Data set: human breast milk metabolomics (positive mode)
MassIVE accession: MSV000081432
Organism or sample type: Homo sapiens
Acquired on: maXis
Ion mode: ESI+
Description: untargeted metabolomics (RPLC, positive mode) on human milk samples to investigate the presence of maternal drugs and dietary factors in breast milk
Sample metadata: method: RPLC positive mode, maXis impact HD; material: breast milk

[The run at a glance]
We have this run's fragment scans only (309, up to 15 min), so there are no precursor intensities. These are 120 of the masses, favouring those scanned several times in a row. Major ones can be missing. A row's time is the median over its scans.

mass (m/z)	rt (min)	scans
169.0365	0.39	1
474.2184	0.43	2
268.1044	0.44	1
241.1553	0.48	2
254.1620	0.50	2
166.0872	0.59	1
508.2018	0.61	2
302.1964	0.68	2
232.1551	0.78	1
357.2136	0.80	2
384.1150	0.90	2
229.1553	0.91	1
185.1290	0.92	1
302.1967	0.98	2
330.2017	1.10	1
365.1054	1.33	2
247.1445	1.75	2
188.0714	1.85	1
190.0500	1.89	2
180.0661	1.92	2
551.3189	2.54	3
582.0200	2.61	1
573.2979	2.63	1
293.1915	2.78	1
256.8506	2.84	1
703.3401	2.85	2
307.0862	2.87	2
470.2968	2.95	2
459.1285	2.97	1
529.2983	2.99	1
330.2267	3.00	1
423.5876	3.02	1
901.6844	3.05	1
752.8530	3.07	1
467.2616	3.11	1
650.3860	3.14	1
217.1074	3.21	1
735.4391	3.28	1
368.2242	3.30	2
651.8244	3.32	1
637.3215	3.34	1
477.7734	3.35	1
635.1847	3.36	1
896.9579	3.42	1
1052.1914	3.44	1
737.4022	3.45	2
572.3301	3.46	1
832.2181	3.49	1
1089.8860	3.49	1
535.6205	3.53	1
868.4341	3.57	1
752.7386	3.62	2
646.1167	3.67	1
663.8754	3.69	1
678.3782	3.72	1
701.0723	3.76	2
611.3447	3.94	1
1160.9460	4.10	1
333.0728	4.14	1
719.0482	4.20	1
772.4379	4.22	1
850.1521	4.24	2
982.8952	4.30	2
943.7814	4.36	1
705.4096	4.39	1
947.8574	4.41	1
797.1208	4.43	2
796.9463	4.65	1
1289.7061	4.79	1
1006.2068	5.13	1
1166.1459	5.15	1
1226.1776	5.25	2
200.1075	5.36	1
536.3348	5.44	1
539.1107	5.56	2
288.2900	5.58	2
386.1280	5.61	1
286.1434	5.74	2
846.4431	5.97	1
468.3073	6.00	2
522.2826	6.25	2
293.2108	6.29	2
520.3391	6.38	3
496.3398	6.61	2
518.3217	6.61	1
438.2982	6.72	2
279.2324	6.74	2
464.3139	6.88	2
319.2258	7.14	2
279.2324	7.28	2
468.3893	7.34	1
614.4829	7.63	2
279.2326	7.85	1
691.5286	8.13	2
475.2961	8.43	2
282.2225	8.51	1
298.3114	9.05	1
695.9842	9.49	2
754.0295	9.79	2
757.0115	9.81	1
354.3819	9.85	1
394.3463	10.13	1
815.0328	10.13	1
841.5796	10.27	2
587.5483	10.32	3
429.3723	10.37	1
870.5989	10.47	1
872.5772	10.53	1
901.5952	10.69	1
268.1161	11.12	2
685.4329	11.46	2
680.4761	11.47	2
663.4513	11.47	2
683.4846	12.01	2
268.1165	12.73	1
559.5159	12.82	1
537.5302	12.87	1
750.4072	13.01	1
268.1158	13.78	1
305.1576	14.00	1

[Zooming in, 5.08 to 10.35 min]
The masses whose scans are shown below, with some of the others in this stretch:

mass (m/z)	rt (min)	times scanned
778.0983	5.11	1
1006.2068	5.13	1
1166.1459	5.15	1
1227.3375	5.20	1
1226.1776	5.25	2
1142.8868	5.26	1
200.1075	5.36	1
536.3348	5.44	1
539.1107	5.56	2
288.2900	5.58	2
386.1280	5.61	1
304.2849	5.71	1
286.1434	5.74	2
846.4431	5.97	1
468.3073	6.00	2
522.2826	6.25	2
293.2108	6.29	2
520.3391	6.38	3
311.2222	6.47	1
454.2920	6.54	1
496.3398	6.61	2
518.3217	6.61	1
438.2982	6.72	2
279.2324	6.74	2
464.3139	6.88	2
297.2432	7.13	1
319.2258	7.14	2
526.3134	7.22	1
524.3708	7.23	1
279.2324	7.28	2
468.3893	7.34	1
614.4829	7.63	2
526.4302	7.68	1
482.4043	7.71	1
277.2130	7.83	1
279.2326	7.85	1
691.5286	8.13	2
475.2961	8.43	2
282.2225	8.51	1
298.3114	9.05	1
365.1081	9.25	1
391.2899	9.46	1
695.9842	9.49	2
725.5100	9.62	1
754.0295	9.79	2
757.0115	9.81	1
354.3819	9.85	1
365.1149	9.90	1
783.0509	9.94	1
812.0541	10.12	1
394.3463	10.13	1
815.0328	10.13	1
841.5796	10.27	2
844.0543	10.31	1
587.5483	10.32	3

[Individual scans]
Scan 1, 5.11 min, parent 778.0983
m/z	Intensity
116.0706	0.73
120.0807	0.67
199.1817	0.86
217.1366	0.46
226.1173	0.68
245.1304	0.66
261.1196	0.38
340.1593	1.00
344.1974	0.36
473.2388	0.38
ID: By mass alone: 116.0706 C5H10NO2+. Formula: undetermined. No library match.

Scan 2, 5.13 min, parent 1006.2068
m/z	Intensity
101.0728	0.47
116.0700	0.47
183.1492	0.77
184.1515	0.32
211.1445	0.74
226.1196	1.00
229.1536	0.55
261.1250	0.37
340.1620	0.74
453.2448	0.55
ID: By mass alone: 116.0700 C5H10NO2+, 101.0728 C4H9N2O+. Formula: undetermined. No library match.

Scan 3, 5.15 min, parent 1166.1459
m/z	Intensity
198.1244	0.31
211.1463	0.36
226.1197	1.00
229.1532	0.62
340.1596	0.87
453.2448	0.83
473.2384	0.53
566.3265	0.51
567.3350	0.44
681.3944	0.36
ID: Formula: undetermined. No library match.

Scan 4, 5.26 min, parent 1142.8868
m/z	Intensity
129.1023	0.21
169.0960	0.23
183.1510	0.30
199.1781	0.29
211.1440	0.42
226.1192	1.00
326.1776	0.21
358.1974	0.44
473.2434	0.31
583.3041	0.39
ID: Formula: undetermined. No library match.

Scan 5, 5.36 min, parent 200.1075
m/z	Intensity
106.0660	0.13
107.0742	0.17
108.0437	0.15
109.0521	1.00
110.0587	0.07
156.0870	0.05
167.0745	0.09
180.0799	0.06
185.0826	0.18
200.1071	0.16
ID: Ion C13H14NO+, likely [M+H]+ of C13H13NO; structure open. Confidence 0.94.
Peak assignments: 200.1071: precursor; 110.0587: C6H8NO+; 108.0437: C6H6NO+; 106.0660: C7H8N+

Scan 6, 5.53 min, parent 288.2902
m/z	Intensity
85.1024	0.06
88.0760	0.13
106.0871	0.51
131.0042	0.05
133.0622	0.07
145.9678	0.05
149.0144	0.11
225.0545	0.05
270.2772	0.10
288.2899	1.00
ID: Tentative composition C17H38NO2+. Confidence 0.87.
Peak assignments: 288.2899: precursor; 270.2772: C17H36NO+; 106.0871: C4H12NO2+; 88.0760: C4H10NO+; 85.1024: C6H13+
Structure candidates for C17H34O2 [M+NH4]+, most likely first: Methyl hexadecanoate, CCCCCCCCCCCCCCCC(=O)OC, p=0.28; FA 17:0, CCCCCCCCCCCCCCCCC(=O)O, p=0.12; other, p=0.60

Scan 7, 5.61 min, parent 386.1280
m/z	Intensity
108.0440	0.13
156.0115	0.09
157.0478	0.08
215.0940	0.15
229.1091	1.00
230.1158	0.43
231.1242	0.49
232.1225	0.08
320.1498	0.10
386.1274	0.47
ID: Ion C18H20N5O3S+, likely [M+H]+ of C18H19N5O3S; structure open. Confidence 0.95. Likely class: Benzene and substituted derivatives.
Peak assignments: 386.1274: precursor; 320.1498: C18H18N5O+; 231.1242: C12H15N4O+; 229.1091: C12H13N4O+; 215.0940: C11H11N4O+; 156.0115: C6H6NO2S+; 108.0440: C6H6NO+
Structure candidates for C18H19N5O3S [M+H]+, most likely first: Nc1ccc(S(=O)(=O)Nc2nc3ccccc3nc2N2CCOCC2)cc1, p=0.11; other, p=0.89

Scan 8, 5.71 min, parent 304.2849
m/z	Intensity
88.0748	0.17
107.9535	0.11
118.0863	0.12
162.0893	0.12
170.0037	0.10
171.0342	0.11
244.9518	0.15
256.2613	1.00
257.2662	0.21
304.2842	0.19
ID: Tentative composition C17H38NO3+.

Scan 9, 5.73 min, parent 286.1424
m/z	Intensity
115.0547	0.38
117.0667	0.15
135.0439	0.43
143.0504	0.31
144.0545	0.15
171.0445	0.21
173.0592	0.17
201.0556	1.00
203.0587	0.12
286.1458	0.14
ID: The ion is C17H20NO3+. Confidence 0.98.
Peak assignments: 286.1458: precursor; 201.0556: C12H9O3+; 173.0592: C11H9O2+; 171.0445: C11H7O2+; 143.0504: C10H7O+; 135.0439: C8H7O2+; 115.0547: C9H7+

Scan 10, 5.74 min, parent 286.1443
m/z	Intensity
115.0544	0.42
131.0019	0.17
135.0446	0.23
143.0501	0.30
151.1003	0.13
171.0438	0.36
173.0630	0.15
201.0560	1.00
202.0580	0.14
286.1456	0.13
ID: Tentatively Piperine, O=C(C=CC=Cc1ccc2c(c1)OCO2)N1CCCCC1 (C17H19NO3, [M+H]+). Confidence 0.58.
Peak assignments: 286.1456: precursor; 201.0560: C12H9O3+; 171.0438: C11H7O2+; 143.0501: C10H7O+; 135.0446: C8H7O2+; 115.0544: C9H7+
Structure candidates for C17H19NO3 [M+H]+, most likely first: Piperine, O=C(C=CC=Cc1ccc2c(c1)OCO2)N1CCCCC1, p=0.58; other, p=0.42

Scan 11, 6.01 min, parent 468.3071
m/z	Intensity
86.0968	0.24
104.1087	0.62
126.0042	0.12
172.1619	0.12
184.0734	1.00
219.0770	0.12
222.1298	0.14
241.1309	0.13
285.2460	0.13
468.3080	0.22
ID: [M+H]+ of LPC 14:0, C22H46NO7P (rule-based lipid annotation).
Peak assignments: 468.3080: precursor; 222.1298: C16H16N+; 219.0770: C9H16O4P+; 184.0734: C5H15NO4P+; 104.1087: C5H14NO+; 86.0968: C5H12N+

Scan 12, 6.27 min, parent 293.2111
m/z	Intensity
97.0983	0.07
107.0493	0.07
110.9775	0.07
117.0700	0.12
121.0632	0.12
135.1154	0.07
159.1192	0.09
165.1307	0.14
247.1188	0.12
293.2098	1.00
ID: The ion is C18H29O3+. A better scan would help confirm this.

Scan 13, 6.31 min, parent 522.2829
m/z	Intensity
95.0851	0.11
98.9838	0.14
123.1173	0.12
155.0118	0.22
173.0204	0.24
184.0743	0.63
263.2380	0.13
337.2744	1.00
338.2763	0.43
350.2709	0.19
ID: Tentatively the lipid LPS 18:2 (C24H44NO9P, [M+H]+). Confidence 0.69.
Peak assignments: 350.2709: C21H36NO3+; 337.2744: C21H37O3+; 263.2380: C18H31O+; 173.0204: C3H10O6P+; 123.1173: C9H15+; 98.9838: H4O4P+; 95.0851: C7H11+

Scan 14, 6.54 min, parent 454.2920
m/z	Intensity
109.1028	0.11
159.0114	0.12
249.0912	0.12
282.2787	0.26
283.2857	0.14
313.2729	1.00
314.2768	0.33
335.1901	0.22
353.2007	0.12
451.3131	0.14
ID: LPE 16:0, C21H44NO7P, [M+H]+; lysophosphatidylethanolamine by its class-specific fragments.
Peak assignments: 313.2729: C19H37O3+; 282.2787: C18H36NO+; 109.1028: C8H13+

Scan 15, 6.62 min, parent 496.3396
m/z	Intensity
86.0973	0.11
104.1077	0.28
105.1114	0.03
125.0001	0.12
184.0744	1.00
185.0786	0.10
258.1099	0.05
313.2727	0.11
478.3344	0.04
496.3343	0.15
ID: Level 3: LPC 16:0 | C24H50NO7P | [M+H]+.
Peak assignments: 313.2727: C19H37O3+; 258.1099: C8H21NO6P+; 125.0001: C2H6O4P+; 104.1077: C5H14NO+; 86.0973: C5H12N+

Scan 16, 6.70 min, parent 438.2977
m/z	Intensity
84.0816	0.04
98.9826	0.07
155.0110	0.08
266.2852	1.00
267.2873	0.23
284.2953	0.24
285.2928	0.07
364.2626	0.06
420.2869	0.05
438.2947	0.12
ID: Level 3: C21H44NO6P | [M+H]+ | LPE O-16:1 or isomer.
Peak assignments: 438.2947: precursor; 420.2869: C21H43NO5P+; 364.2626: C18H39NO4P+; 284.2953: C18H38NO+; 266.2852: C18H36N+; 155.0110: C3H8O5P+; 84.0816: C5H10N+

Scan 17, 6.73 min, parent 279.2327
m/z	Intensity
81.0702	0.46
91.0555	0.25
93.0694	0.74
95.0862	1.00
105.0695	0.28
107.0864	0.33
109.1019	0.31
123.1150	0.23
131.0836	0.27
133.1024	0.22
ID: Likely the lipid FA 18:3 (C18H30O2, [M+H]+). Confidence 0.77.
Peak assignments: 133.1024: C10H13+; 109.1019: C8H13+; 107.0864: C8H11+; 105.0695: C8H9+; 95.0862: C7H11+; 93.0694: C7H9+; 91.0555: C7H7+; 81.0702: C6H9+

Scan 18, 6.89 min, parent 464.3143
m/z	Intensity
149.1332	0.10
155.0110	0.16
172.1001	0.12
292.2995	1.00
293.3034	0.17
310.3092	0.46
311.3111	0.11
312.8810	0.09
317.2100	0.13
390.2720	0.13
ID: Tentatively the lipid LPE O-18:2 (C23H46NO6P, [M+H]+). Confidence 0.61.
Peak assignments: 317.2100: C20H29O3+; 310.3092: C20H40NO+; 292.2995: C20H38N+; 155.0110: C3H8O5P+; 149.1332: C11H17+

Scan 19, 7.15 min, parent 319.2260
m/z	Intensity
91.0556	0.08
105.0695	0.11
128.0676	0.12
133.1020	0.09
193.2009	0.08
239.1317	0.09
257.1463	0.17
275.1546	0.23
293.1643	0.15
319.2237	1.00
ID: Tentative composition C18H32NaO3+. This ion alone may not settle the call.

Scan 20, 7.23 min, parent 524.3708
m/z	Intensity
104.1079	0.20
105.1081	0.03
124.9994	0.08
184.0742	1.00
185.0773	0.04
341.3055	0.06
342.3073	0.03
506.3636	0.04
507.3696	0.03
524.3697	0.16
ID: LPC 18:0, C26H54NO7P, [M+H]+; lysophosphatidylcholine by its class-specific fragments.
Peak assignments: 524.3697: precursor; 341.3055: C21H41O3+; 124.9994: C2H6O4P+; 104.1079: C5H14NO+

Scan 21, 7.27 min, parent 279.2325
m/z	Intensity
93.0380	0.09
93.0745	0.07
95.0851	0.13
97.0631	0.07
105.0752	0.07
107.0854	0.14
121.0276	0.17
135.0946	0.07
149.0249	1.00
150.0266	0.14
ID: Tentative composition C18H31O2+. A better scan would help confirm this. Some main peaks are unassigned, so the spectrum may be mixed.

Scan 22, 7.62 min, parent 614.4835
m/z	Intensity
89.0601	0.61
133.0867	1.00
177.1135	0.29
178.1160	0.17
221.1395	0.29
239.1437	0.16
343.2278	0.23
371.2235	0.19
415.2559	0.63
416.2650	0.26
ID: Tentative composition C31H68NO10+. Confidence 0.61.
Peak assignments: 415.2559: C18H39O10+; 239.1437: C17H19O+; 221.1395: C10H21O5+; 177.1135: C8H17O4+; 133.0867: C6H13O3+; 89.0601: C4H9O2+
Structure candidates for C31H64O10 [M+NH4]+, most likely first: CCCCCCCCCCCCCOCCOCCOCCOCCOCCOCCOCCOCCOCCO, p=0.23; CC(C)CCCCCCCCCCOCCOCCOCCOCCOCCOCCOCCOCCOCCO, p=0.04; other, p=0.73

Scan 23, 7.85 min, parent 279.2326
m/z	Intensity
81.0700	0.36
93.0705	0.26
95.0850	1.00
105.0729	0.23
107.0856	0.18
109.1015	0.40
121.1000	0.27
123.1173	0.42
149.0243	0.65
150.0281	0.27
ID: The ion is C18H31O2+. Confidence 0.98.
Peak assignments: 123.1173: C9H15+; 121.1000: C9H13+; 109.1015: C8H13+; 107.0856: C8H11+; 95.0850: C7H11+; 93.0705: C7H9+; 81.0700: C6H9+

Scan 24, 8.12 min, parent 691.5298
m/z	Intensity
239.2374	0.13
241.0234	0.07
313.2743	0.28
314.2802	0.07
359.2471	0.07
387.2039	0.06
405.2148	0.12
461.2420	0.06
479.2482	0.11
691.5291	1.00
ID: Tentative composition C38H76O8P+.

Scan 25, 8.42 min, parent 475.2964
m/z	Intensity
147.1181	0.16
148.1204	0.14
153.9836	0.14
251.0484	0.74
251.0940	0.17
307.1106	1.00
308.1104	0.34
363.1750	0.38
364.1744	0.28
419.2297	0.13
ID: The ion is C28H44O4P+. A better scan would help confirm this.

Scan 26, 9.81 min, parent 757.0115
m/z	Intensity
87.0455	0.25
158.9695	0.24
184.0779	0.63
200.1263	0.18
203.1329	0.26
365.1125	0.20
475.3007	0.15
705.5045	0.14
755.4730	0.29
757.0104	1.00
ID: By mass alone: 87.0455 C4H7O2+. Formula: undetermined. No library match.

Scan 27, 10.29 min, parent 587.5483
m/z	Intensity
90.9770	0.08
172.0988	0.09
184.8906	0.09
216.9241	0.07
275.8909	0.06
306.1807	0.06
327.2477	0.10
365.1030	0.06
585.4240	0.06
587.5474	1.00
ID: The ion is C36H72N2NaO2+. This ion alone may not settle the call.

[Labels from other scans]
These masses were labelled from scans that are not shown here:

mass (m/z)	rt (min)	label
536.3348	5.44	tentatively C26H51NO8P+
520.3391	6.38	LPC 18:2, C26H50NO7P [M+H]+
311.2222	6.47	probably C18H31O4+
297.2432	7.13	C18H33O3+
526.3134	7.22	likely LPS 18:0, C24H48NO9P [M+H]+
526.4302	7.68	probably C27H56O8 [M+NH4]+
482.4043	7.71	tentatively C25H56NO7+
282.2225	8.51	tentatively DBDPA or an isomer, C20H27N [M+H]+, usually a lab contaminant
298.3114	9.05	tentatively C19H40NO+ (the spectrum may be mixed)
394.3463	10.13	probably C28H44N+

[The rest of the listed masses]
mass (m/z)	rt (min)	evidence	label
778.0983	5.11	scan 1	unassigned
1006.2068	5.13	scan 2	unassigned
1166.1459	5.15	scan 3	unassigned
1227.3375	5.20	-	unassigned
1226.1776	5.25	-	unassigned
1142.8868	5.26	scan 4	unassigned
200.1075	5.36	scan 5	probably C13H13NO [M+H]+
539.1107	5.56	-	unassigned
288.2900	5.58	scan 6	tentatively C17H38NO2+
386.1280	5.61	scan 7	probably C18H19N5O3S [M+H]+
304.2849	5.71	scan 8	tentatively C17H38NO3+
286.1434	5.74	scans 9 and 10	tentatively Piperine, C17H19NO3 [M+H]+
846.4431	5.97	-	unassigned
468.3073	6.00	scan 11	LPC 14:0, C22H46NO7P [M+H]+
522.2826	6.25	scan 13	tentatively LPS 18:2, C24H44NO9P [M+H]+
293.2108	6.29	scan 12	probably C18H29O3+
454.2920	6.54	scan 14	LPE 16:0, C21H44NO7P [M+H]+
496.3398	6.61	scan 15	LPC 16:0, C24H50NO7P [M+H]+
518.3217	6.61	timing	probably [M+Na]+ of the molecule that gives 496.3398 (LPC 16:0)
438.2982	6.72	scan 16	tentatively LPE O-16:1 or an isomer, C21H44NO6P [M+H]+
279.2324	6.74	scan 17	likely FA 18:3, C18H30O2 [M+H]+
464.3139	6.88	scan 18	tentatively LPE O-18:2, C23H46NO6P [M+H]+
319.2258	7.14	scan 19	tentatively C18H32NaO3+
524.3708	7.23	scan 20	LPC 18:0, C26H54NO7P [M+H]+
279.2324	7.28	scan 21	tentatively C18H31O2+ (the spectrum may be mixed)
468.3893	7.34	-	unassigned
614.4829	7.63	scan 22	tentatively C31H68NO10+
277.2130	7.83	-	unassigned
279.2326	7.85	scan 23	C18H31O2+
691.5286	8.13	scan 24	tentatively C38H76O8P+
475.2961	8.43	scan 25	probably C28H44O4P+
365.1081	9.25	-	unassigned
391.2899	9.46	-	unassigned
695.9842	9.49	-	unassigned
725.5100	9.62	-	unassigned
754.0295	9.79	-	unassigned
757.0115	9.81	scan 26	unassigned
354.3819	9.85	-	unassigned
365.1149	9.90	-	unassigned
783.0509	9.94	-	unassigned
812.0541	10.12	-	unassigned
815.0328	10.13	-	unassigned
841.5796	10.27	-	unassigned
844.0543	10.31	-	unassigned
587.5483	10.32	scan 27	probably C36H72N2NaO2+

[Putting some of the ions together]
- At 6.61 min, 2 masses probably come from one molecule, LPC 16:0 (C24H50NO7P): 496.3398 [M+H]+ and 518.3217 [M+Na]+.